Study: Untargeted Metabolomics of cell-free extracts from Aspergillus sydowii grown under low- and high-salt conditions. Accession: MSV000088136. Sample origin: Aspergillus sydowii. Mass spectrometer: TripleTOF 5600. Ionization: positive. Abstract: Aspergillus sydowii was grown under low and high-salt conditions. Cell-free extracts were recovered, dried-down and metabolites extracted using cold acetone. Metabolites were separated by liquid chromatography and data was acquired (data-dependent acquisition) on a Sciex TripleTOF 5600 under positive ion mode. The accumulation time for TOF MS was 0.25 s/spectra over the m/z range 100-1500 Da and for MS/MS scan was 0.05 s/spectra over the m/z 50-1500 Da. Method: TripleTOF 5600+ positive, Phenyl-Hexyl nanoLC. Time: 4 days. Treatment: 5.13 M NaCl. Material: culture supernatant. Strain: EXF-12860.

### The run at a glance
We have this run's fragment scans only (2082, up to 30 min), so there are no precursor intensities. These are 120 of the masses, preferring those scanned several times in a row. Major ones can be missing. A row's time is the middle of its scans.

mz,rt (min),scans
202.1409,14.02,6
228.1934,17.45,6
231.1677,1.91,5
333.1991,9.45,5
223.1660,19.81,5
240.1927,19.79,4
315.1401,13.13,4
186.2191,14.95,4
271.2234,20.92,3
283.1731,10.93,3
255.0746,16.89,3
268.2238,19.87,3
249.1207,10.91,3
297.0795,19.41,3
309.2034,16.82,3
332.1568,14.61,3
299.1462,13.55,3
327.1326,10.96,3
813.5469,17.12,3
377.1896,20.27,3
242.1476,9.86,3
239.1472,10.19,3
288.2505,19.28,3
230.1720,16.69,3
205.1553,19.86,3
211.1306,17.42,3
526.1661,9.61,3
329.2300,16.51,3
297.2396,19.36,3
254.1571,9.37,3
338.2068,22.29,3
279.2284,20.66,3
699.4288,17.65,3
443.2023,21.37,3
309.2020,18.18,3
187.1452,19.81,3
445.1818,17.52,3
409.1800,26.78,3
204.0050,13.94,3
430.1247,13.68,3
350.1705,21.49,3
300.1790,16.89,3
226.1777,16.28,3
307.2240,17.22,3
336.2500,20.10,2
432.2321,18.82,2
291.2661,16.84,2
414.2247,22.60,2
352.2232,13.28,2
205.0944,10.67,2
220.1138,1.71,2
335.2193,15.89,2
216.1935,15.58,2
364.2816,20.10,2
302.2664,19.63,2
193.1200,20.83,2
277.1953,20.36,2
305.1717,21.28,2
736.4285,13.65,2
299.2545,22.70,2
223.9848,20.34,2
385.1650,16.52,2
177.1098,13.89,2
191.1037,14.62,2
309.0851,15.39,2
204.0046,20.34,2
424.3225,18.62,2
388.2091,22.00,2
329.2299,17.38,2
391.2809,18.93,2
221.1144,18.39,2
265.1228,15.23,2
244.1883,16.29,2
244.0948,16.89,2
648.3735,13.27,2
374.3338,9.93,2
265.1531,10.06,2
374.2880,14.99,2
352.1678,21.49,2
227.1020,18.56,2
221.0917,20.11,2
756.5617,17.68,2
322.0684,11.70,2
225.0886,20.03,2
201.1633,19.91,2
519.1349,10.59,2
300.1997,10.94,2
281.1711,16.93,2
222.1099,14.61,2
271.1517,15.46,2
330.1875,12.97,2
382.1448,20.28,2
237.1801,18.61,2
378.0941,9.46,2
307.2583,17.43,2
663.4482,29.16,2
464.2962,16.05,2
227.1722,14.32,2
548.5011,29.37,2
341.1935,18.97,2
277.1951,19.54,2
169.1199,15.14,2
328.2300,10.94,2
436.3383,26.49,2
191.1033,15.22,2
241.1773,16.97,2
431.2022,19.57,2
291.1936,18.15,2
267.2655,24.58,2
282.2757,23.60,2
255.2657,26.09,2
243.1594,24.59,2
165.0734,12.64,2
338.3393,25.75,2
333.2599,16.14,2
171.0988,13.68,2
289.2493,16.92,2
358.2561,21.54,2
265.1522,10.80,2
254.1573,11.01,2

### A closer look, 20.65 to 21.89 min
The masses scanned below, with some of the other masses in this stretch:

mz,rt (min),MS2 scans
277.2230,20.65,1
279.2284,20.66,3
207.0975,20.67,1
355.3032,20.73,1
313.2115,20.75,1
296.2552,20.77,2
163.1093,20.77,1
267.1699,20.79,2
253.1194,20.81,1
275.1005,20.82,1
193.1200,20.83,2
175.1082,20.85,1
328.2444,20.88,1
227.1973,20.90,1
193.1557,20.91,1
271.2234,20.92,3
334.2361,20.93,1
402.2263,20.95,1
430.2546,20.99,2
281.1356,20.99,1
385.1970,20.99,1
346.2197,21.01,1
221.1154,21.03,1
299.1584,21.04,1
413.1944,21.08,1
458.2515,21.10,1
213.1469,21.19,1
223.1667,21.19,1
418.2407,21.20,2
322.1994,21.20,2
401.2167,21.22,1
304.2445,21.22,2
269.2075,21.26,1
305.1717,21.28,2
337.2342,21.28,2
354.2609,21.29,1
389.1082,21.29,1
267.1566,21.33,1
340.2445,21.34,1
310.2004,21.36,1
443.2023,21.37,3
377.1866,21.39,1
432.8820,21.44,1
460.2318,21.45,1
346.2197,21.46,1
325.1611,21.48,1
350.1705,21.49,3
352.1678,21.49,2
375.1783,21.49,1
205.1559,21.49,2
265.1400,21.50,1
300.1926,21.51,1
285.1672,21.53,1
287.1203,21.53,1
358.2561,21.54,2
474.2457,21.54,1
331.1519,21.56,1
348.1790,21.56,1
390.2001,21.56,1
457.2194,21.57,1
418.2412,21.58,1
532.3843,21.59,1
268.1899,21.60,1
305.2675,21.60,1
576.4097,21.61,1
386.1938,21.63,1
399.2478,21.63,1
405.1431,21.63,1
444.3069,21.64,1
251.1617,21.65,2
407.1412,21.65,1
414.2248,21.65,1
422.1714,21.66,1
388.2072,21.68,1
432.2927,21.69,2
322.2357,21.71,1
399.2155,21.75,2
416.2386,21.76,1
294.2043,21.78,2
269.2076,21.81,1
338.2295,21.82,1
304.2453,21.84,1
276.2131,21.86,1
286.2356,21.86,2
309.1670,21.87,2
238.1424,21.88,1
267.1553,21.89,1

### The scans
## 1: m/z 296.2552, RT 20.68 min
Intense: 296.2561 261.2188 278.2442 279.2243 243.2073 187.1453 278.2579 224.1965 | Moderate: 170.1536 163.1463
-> Composition C18H34NO2+; not identified further.

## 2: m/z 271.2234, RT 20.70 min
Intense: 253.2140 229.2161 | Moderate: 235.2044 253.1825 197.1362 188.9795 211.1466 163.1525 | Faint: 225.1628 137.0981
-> Tentative composition C16H31O3+.

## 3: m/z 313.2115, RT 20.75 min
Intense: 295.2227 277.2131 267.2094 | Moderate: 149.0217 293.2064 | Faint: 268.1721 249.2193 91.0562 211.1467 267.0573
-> Tentative composition C21H29O2+. The call may need more than this one scan. Much of the strong signal is not assigned to this ion.

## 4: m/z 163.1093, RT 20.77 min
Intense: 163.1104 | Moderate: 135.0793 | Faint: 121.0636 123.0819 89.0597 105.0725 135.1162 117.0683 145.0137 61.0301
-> Tentative composition C11H15O+. A better scan would help confirm this. (p = 0.83).
Peak assignments: 163.1104 C11H15O+ precursor; 135.1162 C10H15+ (loss of CO); 135.0793 C9H11O+ (loss of C2H4); 121.0636 C8H9O+ (loss of C3H6)

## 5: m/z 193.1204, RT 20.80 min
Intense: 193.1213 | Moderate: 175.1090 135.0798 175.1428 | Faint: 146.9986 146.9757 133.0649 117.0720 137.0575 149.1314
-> Tentative composition C12H17O2+.

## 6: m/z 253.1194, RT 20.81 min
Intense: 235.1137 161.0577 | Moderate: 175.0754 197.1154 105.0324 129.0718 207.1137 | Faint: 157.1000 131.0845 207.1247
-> Composition C17H17O2+; not identified further. A better scan would help confirm this.

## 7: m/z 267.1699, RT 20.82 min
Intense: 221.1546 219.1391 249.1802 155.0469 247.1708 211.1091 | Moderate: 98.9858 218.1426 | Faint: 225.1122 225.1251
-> Composition C12H28O4P+; not identified further. Much of the strong signal is not assigned to this ion.

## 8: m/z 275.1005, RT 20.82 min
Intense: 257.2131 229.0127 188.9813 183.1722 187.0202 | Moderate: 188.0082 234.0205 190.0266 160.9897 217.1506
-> Tentative composition C17H16NaO2+. Another ion of the same compound would help confirm this.

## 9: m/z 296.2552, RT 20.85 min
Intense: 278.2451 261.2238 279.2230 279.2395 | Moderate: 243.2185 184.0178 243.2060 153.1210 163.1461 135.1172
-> Neutral losses: H2O to 278.2451. No confident formula. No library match.

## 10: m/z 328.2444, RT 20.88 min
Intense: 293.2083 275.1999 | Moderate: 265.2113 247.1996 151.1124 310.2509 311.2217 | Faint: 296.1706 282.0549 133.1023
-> Tentative composition C18H34NO4+.

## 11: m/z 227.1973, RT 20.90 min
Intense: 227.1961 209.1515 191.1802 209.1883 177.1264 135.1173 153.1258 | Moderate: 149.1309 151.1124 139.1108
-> Neutral losses: H2O to 209.1883. No confident formula. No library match.

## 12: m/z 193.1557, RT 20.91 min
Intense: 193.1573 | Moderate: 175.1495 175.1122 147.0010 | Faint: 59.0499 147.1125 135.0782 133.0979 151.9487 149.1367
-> Small ions: 147.1125 C6H15N2O2+, 59.0499 C3H7O+. No confident formula. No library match.

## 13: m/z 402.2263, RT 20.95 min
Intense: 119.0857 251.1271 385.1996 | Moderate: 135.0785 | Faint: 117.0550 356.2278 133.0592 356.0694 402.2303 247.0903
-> C23H32NO5+; most likely C23H28O5 as [M+NH4]+. No structure assigned. (p = 0.87).
Peak assignments: 402.2303 C23H32NO5+ precursor; 385.1996 C23H29O5+ (loss of NH3); 251.1271 C14H19O4+ (loss of C9H13NO); 119.0857 C9H11+; 117.0550 C5H9O3+

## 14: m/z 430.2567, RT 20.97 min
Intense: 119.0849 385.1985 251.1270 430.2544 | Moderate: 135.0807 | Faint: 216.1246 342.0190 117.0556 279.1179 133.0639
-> Candidate ion formulas, none certain: C25H36NO5+ 0.57. If C25H36NO5+: assigned product ions: 385.1985 C23H29O5+, 251.1270 C14H19O4+, 135.0807 C9H11O+, 133.0639 C9H9O+, 119.0849 C9H11+. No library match.

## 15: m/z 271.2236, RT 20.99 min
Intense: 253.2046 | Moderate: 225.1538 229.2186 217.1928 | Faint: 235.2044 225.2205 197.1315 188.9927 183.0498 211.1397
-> Tentative composition C16H31O3+. A better scan would help confirm this.

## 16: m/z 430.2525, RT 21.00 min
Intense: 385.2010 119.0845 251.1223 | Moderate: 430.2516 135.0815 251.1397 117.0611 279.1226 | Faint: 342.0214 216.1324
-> Tentative composition C18H41NO8P+. Another ion of the same compound would help confirm this.

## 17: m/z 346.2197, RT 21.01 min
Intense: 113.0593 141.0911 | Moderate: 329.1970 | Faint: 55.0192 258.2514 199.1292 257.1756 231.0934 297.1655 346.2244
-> C17H32NO6+; most likely C17H28O6 as [M+NH4]+. No structure assigned. (p = 0.98).
Peak assignments: 346.2244 C17H32NO6+ precursor; 329.1970 C17H29O6+ (loss of NH3); 141.0911 C8H13O2+; 113.0593 C6H9O2+

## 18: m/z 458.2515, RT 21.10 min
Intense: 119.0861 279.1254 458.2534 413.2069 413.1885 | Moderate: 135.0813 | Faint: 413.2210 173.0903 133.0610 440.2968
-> Small ions: 135.0813 C9H11O+, 119.0861 C9H11+. No confident formula. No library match.

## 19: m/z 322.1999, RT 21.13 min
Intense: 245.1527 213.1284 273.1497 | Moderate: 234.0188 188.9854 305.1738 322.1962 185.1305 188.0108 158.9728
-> Composition C18H28NO4+; not identified further. (p = 0.92).
Peak assignments: 305.1738 C18H25O4+ (loss of NH3); 273.1497 C17H21O3+; 245.1527 C16H21O2+ (loss of C2H7NO2); 213.1284 C15H17O+

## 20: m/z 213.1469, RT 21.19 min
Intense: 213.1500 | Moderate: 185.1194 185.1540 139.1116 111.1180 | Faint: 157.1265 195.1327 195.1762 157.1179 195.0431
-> Neutral losses: CO to 185.1540. No confident formula. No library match.

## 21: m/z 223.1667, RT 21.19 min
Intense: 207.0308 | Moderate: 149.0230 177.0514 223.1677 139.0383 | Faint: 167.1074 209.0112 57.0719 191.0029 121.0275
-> Reads as siloxane background ion. A better scan would help confirm this. (p = 0.93)

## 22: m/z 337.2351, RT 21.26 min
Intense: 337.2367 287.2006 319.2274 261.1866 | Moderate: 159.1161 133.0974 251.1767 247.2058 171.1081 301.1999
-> Composition C20H33O4+; not identified further. (p = 0.98).
Ranked candidates for C20H32O4 [M+H]+: COC(=O)CC1CCC2C(CCC3(C)C2CCC3(C)O)C1(C)C=O: 0.16; COC(=O)CCCC1(C)CC(=O)CC2C1CCC1(C)C(O)CCC21: 0.04; other: 0.80
Peak assignments: 337.2367 C20H33O4+ precursor; 319.2274 C20H31O3+ (loss of H2O); 287.2006 C19H27O2+; 247.2058 C17H27O+ (loss of C3H6O3); 159.1161 C12H15+ (loss of C8H18O4)

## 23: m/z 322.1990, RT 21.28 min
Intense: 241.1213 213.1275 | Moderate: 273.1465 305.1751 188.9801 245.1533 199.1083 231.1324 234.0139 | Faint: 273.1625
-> Tentative composition C18H28NO4+. A better scan would help confirm this. (p = 0.88).
Peak assignments: 305.1751 C18H25O4+ (loss of NH3); 273.1465 C17H21O3+; 245.1533 C16H21O2+ (loss of C2H7NO2); 241.1213 C16H17O2+; 213.1275 C15H17O+

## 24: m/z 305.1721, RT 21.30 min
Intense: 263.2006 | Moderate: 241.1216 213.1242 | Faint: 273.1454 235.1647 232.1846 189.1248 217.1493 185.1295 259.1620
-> Tentative composition C18H25O4+. A better scan would help confirm this.

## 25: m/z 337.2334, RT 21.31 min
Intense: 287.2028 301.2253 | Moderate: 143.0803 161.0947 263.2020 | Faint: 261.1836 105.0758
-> Composition C20H33O4+; not identified further. A better scan would help confirm this.

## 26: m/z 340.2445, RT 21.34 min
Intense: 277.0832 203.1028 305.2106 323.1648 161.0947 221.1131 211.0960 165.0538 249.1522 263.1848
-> Tentative composition C19H34NO4+. A better scan would help confirm this. Much of the strong signal is not assigned to this ion.

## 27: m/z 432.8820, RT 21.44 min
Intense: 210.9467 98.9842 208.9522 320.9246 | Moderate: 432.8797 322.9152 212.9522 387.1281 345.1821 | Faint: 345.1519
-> Reads as inorganic or metal-containing ion. (p = 0.80)

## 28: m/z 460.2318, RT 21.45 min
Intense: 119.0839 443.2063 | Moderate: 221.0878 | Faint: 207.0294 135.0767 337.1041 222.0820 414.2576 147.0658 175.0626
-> Best formula C20H39NO7S as [M+Na]+; not identified further.
Peak assignments: 443.2063 C20H36NaO7S+ (loss of NH3); 147.0658 C6H11O4+; 135.0767 C7H12NaO+

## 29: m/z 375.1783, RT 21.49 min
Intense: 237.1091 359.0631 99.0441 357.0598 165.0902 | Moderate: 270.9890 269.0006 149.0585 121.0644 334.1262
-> Tentative composition C21H27O6+. Much of the strong signal is not assigned to this ion.

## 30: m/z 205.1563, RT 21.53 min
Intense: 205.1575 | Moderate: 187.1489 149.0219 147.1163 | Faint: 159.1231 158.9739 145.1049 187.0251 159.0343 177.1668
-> Tentative composition C14H21O+. A better scan would help confirm this.

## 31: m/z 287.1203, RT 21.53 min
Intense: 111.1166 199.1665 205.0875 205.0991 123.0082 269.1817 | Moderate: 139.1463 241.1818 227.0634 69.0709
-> No confident formula. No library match.

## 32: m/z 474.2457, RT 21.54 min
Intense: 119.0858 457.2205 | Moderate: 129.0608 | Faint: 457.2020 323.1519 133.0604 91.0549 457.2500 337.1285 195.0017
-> C26H36NO7+; most likely C26H32O7 as [M+NH4]+. No structure assigned. (p = 0.70).
Ranked candidates for C26H32O7 [M+NH4]+: CC(=O)OCC(O)C1OC(c2ccc(C)c(C)c2)OC2COC(c3ccc(C)c(C)c3)OC21 (in silico): 0.14; other: 0.86
Peak assignments: 457.2205 C26H33O7+ (loss of NH3); 337.1285 C17H21O7+ (loss of C9H15N); 119.0858 C9H11+; 91.0549 C7H7+

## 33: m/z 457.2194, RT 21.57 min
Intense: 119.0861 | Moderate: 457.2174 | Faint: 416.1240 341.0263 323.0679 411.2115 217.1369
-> Elutes with scan 32, and the two masses fit one molecule, C26H32O7, as [M+NH4]+ there and [M+H]+ here. So this ion is probably C26H33O7+.
Peak assignments: 457.2174 C26H33O7+ precursor; 119.0861 C9H11+

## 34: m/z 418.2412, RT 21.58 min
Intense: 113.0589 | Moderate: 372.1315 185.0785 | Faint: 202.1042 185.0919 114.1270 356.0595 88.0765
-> C20H36NO8+; most likely C20H32O8 as [M+NH4]+. No structure assigned. A better scan would help confirm this. (p = 0.73).
Peak assignments: 113.0589 C6H9O2+

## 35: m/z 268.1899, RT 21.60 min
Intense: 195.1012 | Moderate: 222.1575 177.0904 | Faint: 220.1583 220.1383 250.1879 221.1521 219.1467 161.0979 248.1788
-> Candidate ion formulas, none certain: C15H26NO3+ 0.19. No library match.

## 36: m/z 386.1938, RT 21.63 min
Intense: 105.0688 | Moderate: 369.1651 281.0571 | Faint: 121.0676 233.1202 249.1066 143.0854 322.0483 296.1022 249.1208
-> Tentative composition C22H28NO5+. (p = 0.57).
Peak assignments: 143.0854 C11H11+; 105.0688 C8H9+

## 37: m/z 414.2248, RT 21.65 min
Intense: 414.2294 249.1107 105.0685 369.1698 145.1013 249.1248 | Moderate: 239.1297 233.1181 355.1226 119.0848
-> Neutral losses: C2H7N to 369.1698. Small ions: 145.1013 C11H13+, 119.0848 C9H11+. No confident formula. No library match.

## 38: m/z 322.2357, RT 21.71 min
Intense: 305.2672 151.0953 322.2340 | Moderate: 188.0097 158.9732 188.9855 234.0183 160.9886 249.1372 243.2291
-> Tentative composition C19H32NO3+. Much of the strong signal is not assigned to this ion.

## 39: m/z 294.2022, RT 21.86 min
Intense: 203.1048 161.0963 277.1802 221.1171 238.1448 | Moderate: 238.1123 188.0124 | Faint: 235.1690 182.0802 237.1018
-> Composition C17H28NO3+; not identified further. (p = 1.00).
Peak assignments: 277.1802 C17H25O3+ (loss of NH3); 238.1448 C13H20NO3+ (loss of C4H8); 235.1690 C15H23O2+ (loss of C2H5NO); 221.1171 C13H17O3+ (loss of C4H11N); 182.0802 C9H12NO3+ (loss of C8H16); 161.0963 C11H13O+ (loss of C6H15NO2)

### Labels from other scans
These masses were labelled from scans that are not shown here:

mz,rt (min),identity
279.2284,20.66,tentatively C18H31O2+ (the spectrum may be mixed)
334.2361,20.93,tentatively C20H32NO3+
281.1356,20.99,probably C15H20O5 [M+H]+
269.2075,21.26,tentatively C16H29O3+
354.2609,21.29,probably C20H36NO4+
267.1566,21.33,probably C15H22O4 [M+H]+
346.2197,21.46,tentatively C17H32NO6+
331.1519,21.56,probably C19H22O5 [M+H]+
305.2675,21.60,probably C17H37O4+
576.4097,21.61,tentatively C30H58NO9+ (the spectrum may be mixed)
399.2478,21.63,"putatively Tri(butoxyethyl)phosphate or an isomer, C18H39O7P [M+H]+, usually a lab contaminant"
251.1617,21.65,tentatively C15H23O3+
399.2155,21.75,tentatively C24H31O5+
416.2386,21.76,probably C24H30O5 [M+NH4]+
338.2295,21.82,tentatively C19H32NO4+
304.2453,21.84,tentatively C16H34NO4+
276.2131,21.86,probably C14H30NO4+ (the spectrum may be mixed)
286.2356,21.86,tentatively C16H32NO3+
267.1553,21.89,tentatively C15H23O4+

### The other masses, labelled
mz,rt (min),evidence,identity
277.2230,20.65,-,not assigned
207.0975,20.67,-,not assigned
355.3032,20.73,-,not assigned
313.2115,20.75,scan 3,tentatively C21H29O2+ (the spectrum may be mixed)
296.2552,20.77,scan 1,probably C18H34NO2+
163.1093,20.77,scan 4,tentatively C11H15O+
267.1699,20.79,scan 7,probably C12H28O4P+ (the spectrum may be mixed)
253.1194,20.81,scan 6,probably C17H17O2+
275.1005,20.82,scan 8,tentatively C17H16NaO2+
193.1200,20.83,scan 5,tentatively C12H17O2+
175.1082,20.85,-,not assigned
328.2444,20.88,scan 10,tentatively C18H34NO4+
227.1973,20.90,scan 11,not assigned
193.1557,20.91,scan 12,not assigned
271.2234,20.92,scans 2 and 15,tentatively C16H31O3+
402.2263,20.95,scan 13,probably C23H28O5 [M+NH4]+
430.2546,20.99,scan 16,tentatively C18H41NO8P+
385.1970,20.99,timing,probably [M+H]+ of the molecule that gives 402.2263 (C23H28O5)
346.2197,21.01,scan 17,probably C17H28O6 [M+NH4]+
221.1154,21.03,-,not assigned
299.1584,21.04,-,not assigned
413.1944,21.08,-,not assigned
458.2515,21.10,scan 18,not assigned
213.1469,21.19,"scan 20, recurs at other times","not assigned (perhaps background, or a peak's tail)"
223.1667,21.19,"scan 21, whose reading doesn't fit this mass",not assigned
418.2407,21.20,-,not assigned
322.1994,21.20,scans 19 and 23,C18H28NO4+
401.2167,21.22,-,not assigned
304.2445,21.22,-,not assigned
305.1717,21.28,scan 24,tentatively C18H25O4+
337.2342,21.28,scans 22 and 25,C20H33O4+
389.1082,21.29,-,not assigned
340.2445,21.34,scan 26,tentatively C19H34NO4+ (the spectrum may be mixed)
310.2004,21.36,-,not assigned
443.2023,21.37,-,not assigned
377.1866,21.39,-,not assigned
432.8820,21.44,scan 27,probably an inorganic or metal-containing ion
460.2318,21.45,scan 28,probably C20H39NO7S [M+Na]+
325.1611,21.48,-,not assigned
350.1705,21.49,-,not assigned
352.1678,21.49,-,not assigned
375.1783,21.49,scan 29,tentatively C21H27O6+ (the spectrum may be mixed)
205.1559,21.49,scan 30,tentatively C14H21O+
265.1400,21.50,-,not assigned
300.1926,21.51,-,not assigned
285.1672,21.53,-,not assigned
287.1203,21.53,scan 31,not assigned
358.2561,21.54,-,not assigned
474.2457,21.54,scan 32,probably C26H32O7 [M+NH4]+
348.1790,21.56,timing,probably [M+NH4]+ of the molecule that gives 331.1519 (C19H22O5)
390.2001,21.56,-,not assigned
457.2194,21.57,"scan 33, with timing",probably [M+H]+ of the molecule that gives 474.2457 (C26H32O7)
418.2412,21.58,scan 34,probably C20H32O8 [M+NH4]+
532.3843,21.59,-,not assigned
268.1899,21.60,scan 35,not assigned
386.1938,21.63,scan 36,tentatively C22H28NO5+
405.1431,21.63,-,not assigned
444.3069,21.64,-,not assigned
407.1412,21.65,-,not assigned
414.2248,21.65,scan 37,not assigned
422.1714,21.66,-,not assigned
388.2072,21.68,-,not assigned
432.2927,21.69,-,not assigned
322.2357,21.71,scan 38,tentatively C19H32NO3+ (the spectrum may be mixed)
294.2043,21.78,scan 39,C17H28NO3+
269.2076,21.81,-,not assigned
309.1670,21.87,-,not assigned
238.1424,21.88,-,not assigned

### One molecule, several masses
- At 20.95 min, 2 masses probably come from one molecule, C23H28O5: 402.2263 [M+NH4]+ and 385.1970 [M+H]+.
- At 21.54 min, 2 masses probably come from one molecule, C26H32O7: 474.2457 [M+NH4]+ and 457.2194 [M+H]+.
- At 21.56 min, 2 masses probably come from one molecule, C19H22O5: 331.1519 [M+H]+ and 348.1790 [M+NH4]+.